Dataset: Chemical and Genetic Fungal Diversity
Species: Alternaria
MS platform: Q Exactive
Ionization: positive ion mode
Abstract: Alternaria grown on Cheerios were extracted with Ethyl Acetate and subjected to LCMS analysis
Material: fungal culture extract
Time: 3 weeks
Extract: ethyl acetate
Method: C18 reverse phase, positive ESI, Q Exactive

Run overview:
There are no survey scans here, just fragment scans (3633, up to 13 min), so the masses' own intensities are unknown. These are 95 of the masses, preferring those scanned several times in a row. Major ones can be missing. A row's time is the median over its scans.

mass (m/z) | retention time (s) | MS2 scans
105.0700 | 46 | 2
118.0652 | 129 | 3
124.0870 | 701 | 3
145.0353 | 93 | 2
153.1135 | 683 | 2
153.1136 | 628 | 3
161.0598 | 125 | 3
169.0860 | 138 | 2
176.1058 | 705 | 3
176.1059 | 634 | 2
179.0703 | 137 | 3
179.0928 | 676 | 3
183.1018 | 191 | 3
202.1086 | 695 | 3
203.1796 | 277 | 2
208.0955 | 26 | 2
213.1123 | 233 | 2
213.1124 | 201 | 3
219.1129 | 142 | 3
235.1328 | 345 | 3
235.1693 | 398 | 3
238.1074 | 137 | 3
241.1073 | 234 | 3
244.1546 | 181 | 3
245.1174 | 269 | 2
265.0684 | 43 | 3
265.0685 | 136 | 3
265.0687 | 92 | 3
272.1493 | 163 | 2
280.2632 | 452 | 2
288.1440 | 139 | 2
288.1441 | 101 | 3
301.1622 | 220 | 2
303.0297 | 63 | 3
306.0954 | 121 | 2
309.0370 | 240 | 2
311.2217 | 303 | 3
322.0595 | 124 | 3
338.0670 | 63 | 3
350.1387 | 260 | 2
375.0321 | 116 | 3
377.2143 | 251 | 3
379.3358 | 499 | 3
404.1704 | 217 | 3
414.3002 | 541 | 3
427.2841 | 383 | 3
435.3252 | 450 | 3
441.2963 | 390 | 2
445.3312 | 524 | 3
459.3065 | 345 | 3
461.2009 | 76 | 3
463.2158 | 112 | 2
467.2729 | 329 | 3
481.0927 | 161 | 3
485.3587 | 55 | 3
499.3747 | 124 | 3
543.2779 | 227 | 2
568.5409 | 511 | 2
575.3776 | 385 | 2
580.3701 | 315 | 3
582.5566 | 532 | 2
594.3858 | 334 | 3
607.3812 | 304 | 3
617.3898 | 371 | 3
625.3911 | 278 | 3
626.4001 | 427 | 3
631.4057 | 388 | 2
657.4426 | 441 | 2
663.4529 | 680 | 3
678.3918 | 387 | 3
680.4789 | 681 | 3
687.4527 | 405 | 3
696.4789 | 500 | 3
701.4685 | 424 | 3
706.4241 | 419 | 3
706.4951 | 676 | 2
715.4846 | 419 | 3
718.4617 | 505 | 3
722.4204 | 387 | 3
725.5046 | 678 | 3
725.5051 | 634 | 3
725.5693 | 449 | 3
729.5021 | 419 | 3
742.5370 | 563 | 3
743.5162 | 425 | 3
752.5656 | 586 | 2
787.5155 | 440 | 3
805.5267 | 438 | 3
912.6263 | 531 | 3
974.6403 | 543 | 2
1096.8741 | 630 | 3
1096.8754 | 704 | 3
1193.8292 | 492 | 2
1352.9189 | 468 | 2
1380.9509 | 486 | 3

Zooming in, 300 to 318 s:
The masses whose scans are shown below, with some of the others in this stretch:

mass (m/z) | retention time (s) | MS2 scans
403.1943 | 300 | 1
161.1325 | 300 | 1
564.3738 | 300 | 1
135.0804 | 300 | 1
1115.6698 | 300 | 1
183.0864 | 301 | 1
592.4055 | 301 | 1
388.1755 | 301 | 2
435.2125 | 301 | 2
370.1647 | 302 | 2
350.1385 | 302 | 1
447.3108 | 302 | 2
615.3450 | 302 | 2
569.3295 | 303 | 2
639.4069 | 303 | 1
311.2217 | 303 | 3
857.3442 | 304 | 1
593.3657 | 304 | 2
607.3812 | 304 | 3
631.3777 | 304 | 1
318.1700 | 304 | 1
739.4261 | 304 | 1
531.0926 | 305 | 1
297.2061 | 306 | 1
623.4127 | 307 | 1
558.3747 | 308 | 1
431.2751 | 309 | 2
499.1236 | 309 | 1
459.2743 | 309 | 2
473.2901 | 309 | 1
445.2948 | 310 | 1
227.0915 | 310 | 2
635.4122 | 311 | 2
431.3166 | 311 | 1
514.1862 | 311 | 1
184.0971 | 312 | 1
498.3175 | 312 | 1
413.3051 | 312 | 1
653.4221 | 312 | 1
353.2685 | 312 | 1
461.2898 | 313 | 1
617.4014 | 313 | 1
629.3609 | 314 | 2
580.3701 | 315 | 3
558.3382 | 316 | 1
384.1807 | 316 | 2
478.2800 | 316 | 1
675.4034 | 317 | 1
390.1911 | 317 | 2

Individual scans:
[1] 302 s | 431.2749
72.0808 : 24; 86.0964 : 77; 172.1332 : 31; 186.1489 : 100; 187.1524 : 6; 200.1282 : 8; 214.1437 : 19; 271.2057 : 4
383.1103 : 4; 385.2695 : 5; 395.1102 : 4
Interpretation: Assigned ions: 186.1489 C10H20NO2+, 172.1332 C9H18NO2+, 86.0964 C5H12N+. C21H39N2O7+; most likely C21H38N2O7 as [M+H]+. No structure assigned. Class: Peptidomimetics.

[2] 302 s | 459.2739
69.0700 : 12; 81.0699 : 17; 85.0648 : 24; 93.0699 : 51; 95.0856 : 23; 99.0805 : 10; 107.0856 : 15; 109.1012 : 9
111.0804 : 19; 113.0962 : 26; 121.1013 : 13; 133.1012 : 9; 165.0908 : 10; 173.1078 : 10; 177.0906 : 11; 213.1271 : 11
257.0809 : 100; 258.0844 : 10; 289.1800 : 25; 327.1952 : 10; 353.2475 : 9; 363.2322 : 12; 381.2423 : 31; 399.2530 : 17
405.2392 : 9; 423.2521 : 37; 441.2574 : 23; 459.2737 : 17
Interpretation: Assigned ions: 423.2521 C27H35O4+, 257.0809 C15H13O4+, 93.0699 C7H9+. Ion formula C27H39O6+; adduct and structure open.

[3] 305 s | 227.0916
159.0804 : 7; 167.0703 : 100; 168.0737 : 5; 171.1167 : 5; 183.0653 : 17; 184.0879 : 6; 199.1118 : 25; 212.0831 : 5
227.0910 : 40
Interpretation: Losses from the precursor: C2H4O2 to 167.0703. C11H15O5+; most likely C11H14O5 as [M+H]+. No structure assigned.

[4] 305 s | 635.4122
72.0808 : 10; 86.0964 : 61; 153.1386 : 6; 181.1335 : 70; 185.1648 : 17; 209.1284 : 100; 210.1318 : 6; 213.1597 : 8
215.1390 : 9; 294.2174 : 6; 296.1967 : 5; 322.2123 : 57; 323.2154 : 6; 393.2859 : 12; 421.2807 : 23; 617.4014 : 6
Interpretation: Fragments: 322.2123 C17H28N3O3+, 209.1284 C11H17N2O2+, 181.1335 C10H17N2O+, 86.0964 C5H12N+. C32H55N6O7+; most likely C32H54N6O7 as [M+H]+. No structure assigned. Class: Carboxylic acids and derivatives.

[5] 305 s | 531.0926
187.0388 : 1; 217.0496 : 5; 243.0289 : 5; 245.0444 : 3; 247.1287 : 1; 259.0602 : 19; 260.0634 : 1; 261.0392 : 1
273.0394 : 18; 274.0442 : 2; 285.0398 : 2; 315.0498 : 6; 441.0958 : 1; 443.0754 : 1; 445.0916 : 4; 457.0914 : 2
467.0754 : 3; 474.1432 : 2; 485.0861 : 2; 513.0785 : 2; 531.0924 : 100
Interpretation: C28H19O11+; most likely C28H18O11 as [M+H]+. No structure assigned.
Chance of each structure for C28H18O11 [M+H]+: dialtenuisol, COc1cc(O)c2c(=O)oc3c(-c4c(O)cc5c(c4O)c(=O)oc4cc(O)cc(C)c45)c(O)c(O)cc3c2c1: 0.16; none of these: 0.84

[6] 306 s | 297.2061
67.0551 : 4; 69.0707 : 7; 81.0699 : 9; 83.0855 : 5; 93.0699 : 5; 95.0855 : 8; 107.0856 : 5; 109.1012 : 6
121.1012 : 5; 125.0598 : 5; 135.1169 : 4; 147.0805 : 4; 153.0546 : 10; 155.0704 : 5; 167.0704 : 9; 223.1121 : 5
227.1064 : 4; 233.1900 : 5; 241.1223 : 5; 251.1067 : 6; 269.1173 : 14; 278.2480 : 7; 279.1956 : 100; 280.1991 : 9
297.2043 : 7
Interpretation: C17H29O4+; most likely C17H28O4 as [M+H]+. No structure assigned.

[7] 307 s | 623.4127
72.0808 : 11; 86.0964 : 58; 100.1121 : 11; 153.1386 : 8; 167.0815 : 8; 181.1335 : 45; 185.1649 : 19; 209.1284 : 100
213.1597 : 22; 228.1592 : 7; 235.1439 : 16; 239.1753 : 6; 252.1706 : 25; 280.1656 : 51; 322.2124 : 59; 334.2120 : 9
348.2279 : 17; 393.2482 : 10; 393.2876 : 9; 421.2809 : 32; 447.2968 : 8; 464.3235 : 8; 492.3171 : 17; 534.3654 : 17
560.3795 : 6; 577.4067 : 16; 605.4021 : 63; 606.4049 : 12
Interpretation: C31H55N6O7+; most likely C31H54N6O7 as [M+H]+. No structure assigned.

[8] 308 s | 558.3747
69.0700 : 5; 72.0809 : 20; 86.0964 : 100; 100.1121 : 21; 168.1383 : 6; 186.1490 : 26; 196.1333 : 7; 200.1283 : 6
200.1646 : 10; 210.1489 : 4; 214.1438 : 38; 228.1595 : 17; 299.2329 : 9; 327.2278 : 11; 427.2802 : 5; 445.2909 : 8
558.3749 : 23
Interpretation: Ion formula C28H52N3O8+; adduct and structure open. Class: Peptidomimetics.

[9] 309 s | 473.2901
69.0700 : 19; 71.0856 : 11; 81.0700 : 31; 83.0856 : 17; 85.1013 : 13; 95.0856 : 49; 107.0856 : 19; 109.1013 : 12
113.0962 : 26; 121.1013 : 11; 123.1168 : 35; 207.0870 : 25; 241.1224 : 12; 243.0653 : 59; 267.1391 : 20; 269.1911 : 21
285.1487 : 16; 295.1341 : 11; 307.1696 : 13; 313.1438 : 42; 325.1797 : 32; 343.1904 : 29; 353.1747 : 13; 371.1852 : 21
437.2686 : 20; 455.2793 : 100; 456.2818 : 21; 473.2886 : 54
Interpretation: Fragment formulas: 455.2793 C28H39O5+, 313.1438 C19H21O4+, 243.0653 C14H11O4+, 95.0856 C7H11+. Ion formula C28H41O6+; adduct and structure open.

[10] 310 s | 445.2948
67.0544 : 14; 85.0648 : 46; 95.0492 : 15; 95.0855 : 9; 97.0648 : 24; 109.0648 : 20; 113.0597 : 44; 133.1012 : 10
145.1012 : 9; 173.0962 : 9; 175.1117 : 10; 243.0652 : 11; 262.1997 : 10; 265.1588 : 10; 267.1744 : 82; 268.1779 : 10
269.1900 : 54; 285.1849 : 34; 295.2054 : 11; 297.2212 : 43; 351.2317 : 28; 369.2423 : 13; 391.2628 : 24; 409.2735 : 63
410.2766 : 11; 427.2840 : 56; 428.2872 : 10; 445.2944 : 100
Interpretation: Ion formula C27H41O5+; adduct and structure open.

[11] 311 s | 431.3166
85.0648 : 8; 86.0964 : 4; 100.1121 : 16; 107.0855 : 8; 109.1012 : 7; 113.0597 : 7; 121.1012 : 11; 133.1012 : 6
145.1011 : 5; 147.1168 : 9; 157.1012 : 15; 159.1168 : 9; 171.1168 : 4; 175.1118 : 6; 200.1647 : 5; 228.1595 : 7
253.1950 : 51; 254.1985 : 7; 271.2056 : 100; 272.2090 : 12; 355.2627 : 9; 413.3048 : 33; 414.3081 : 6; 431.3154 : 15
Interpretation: Fragment formulas: 413.3048 C27H41O3+, 271.2056 C19H27O+, 253.1950 C19H25+. C27H43O4+; most likely C27H42O4 as [M+H]+. No structure assigned. Class: Steroids and steroid derivatives.

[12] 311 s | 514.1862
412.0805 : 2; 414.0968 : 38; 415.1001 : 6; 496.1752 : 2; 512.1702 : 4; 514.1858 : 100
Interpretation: Ion C30H28NO7+; neutral C30H27NO7, RDBE 18; structure open.

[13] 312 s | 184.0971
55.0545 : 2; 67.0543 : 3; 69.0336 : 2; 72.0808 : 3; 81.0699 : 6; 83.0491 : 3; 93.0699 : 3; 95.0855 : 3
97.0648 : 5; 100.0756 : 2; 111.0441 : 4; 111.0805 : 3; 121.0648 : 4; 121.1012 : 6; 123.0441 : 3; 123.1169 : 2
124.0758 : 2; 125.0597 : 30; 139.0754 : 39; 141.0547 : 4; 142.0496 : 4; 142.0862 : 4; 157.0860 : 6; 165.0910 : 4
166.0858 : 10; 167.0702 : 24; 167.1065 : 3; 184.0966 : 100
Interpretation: C9H14NO3+; most likely C9H13NO3 as [M+H]+. No structure assigned.
Chance of each structure for C9H13NO3 [M+H]+: 3-Aipta, CC(=O)C1=C(O)C(C(C)C)NC1=O: 0.20; none of these: 0.80

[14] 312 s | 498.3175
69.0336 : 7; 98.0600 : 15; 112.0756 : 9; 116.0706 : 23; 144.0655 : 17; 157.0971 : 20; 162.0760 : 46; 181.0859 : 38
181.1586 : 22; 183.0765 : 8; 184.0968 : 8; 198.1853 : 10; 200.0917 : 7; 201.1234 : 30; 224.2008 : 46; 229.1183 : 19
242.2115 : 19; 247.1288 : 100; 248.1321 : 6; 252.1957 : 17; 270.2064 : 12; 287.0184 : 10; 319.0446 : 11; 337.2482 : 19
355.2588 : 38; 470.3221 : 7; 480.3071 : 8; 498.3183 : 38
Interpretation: C25H44N3O7+; most likely C25H43N3O7 as [M+H]+. No structure assigned. Class: Peptidomimetics.

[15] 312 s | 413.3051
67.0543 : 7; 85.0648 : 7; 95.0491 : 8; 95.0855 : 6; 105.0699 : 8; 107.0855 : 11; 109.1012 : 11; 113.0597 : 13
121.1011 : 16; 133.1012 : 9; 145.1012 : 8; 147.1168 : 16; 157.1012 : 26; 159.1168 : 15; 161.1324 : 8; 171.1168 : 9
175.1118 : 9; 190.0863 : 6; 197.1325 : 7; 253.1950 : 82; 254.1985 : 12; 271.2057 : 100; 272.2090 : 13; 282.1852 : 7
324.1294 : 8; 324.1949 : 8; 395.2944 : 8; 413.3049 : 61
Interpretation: Elutes with scan 11, and the two masses fit one molecule, C27H42O4, as [M+H]+ there and [M+H-H2O]+ here. The ion is then C27H41O3+.

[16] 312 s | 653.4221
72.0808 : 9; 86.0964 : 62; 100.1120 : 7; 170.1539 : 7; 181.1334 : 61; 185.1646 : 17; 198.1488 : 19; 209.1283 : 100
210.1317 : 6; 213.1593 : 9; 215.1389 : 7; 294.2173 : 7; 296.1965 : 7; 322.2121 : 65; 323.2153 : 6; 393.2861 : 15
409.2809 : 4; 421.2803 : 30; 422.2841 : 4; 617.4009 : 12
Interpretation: Losses from the precursor: 2 H2O to 617.4009. Best ion formula, uncertain: C32H57N6O8+. Another ion of the same compound would help confirm this.

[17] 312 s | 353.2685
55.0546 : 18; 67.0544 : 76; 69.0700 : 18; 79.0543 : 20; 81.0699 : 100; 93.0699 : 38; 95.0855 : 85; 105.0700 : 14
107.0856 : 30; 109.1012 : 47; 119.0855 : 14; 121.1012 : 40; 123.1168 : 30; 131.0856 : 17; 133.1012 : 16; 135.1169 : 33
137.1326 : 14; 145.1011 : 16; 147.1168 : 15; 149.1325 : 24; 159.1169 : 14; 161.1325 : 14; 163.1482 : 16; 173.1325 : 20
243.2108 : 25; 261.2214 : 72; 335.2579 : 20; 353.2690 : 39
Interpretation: Ion formula C21H37O4+; adduct and structure open. Class: Fatty Acyls.

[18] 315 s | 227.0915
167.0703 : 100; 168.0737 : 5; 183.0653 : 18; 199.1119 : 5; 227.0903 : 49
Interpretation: Losses from the precursor: C2H4O2 to 167.0703. C11H15O5+; most likely C11H14O5 as [M+H]+. No structure assigned.

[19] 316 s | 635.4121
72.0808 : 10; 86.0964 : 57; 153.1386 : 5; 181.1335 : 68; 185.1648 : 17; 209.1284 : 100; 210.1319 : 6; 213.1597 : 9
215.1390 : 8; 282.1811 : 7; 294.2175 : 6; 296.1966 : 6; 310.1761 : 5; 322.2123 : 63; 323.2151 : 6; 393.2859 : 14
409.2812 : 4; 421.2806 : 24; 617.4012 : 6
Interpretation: Fragments: 209.1284 C11H17N2O2+, 181.1335 C10H17N2O+. C32H55N6O7+; most likely C32H54N6O7 as [M+H]+. No structure assigned. Class: Carboxylic acids and derivatives.

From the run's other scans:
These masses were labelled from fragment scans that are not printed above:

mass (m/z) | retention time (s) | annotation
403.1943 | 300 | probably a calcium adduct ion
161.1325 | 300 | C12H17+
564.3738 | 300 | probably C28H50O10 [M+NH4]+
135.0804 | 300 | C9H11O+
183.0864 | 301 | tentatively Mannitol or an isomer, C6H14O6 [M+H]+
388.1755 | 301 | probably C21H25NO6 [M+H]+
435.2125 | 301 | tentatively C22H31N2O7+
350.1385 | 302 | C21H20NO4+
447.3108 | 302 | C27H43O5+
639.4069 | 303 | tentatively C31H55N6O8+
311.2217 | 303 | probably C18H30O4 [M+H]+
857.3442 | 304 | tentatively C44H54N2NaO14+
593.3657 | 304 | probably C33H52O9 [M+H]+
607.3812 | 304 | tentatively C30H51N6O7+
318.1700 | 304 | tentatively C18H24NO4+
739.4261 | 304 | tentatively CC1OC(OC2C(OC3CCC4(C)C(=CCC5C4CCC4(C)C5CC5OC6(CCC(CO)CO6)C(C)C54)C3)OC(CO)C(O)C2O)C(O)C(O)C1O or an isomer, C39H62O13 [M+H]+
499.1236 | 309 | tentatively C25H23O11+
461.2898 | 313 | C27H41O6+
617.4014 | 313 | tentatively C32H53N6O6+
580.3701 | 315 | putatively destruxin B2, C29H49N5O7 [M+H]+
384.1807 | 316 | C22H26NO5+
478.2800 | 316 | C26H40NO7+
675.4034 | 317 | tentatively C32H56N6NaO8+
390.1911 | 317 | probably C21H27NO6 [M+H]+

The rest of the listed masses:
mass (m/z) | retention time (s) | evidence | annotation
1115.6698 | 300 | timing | probably [2M+Na]+ of the molecule that gives 564.3738 (C28H50O10)
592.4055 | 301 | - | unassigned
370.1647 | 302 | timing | probably [M+H-H2O]+ of the molecule that gives 388.1755 (C21H25NO6)
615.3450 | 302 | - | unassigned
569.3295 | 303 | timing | probably [M+Na]+ of the molecule that gives 564.3738 (C28H50O10)
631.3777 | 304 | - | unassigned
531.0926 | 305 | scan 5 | probably C28H18O11 [M+H]+
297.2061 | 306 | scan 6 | probably C17H28O4 [M+H]+
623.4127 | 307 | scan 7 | probably C31H54N6O7 [M+H]+
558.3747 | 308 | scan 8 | C28H52N3O8+
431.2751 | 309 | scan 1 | probably C21H38N2O7 [M+H]+
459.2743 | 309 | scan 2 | C27H39O6+
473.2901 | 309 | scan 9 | C28H41O6+
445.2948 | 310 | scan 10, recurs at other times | C27H41O5+ (perhaps background, or a peak's tail)
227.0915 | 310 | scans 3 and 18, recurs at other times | probably C11H14O5 [M+H]+ (perhaps background, or a peak's tail)
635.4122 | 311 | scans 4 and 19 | probably C32H54N6O7 [M+H]+
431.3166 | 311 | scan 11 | probably C27H42O4 [M+H]+
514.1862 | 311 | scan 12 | C30H28NO7+
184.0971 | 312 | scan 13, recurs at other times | probably C9H13NO3 [M+H]+ (perhaps background, or a peak's tail)
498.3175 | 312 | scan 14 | probably C25H43N3O7 [M+H]+
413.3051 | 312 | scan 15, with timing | probably [M+H-H2O]+ of the molecule that gives 431.3166 (C27H42O4)
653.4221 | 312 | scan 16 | tentatively C32H57N6O8+
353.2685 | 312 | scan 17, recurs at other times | C21H37O4+ (perhaps background, or a peak's tail)
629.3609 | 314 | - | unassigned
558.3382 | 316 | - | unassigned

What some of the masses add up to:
- At 300 s, 3 masses probably come from one molecule, C28H50O10: 564.3738 [M+NH4]+, 569.3295 [M+Na]+ and 1115.6698 [2M+Na]+.
- At 301 s, 2 masses probably come from one molecule, C21H25NO6: 388.1755 [M+H]+ and 370.1647 [M+H-H2O]+.
- At 311 s, 2 masses probably come from one molecule, C27H42O4: 431.3166 [M+H]+ and 413.3051 [M+H-H2O]+.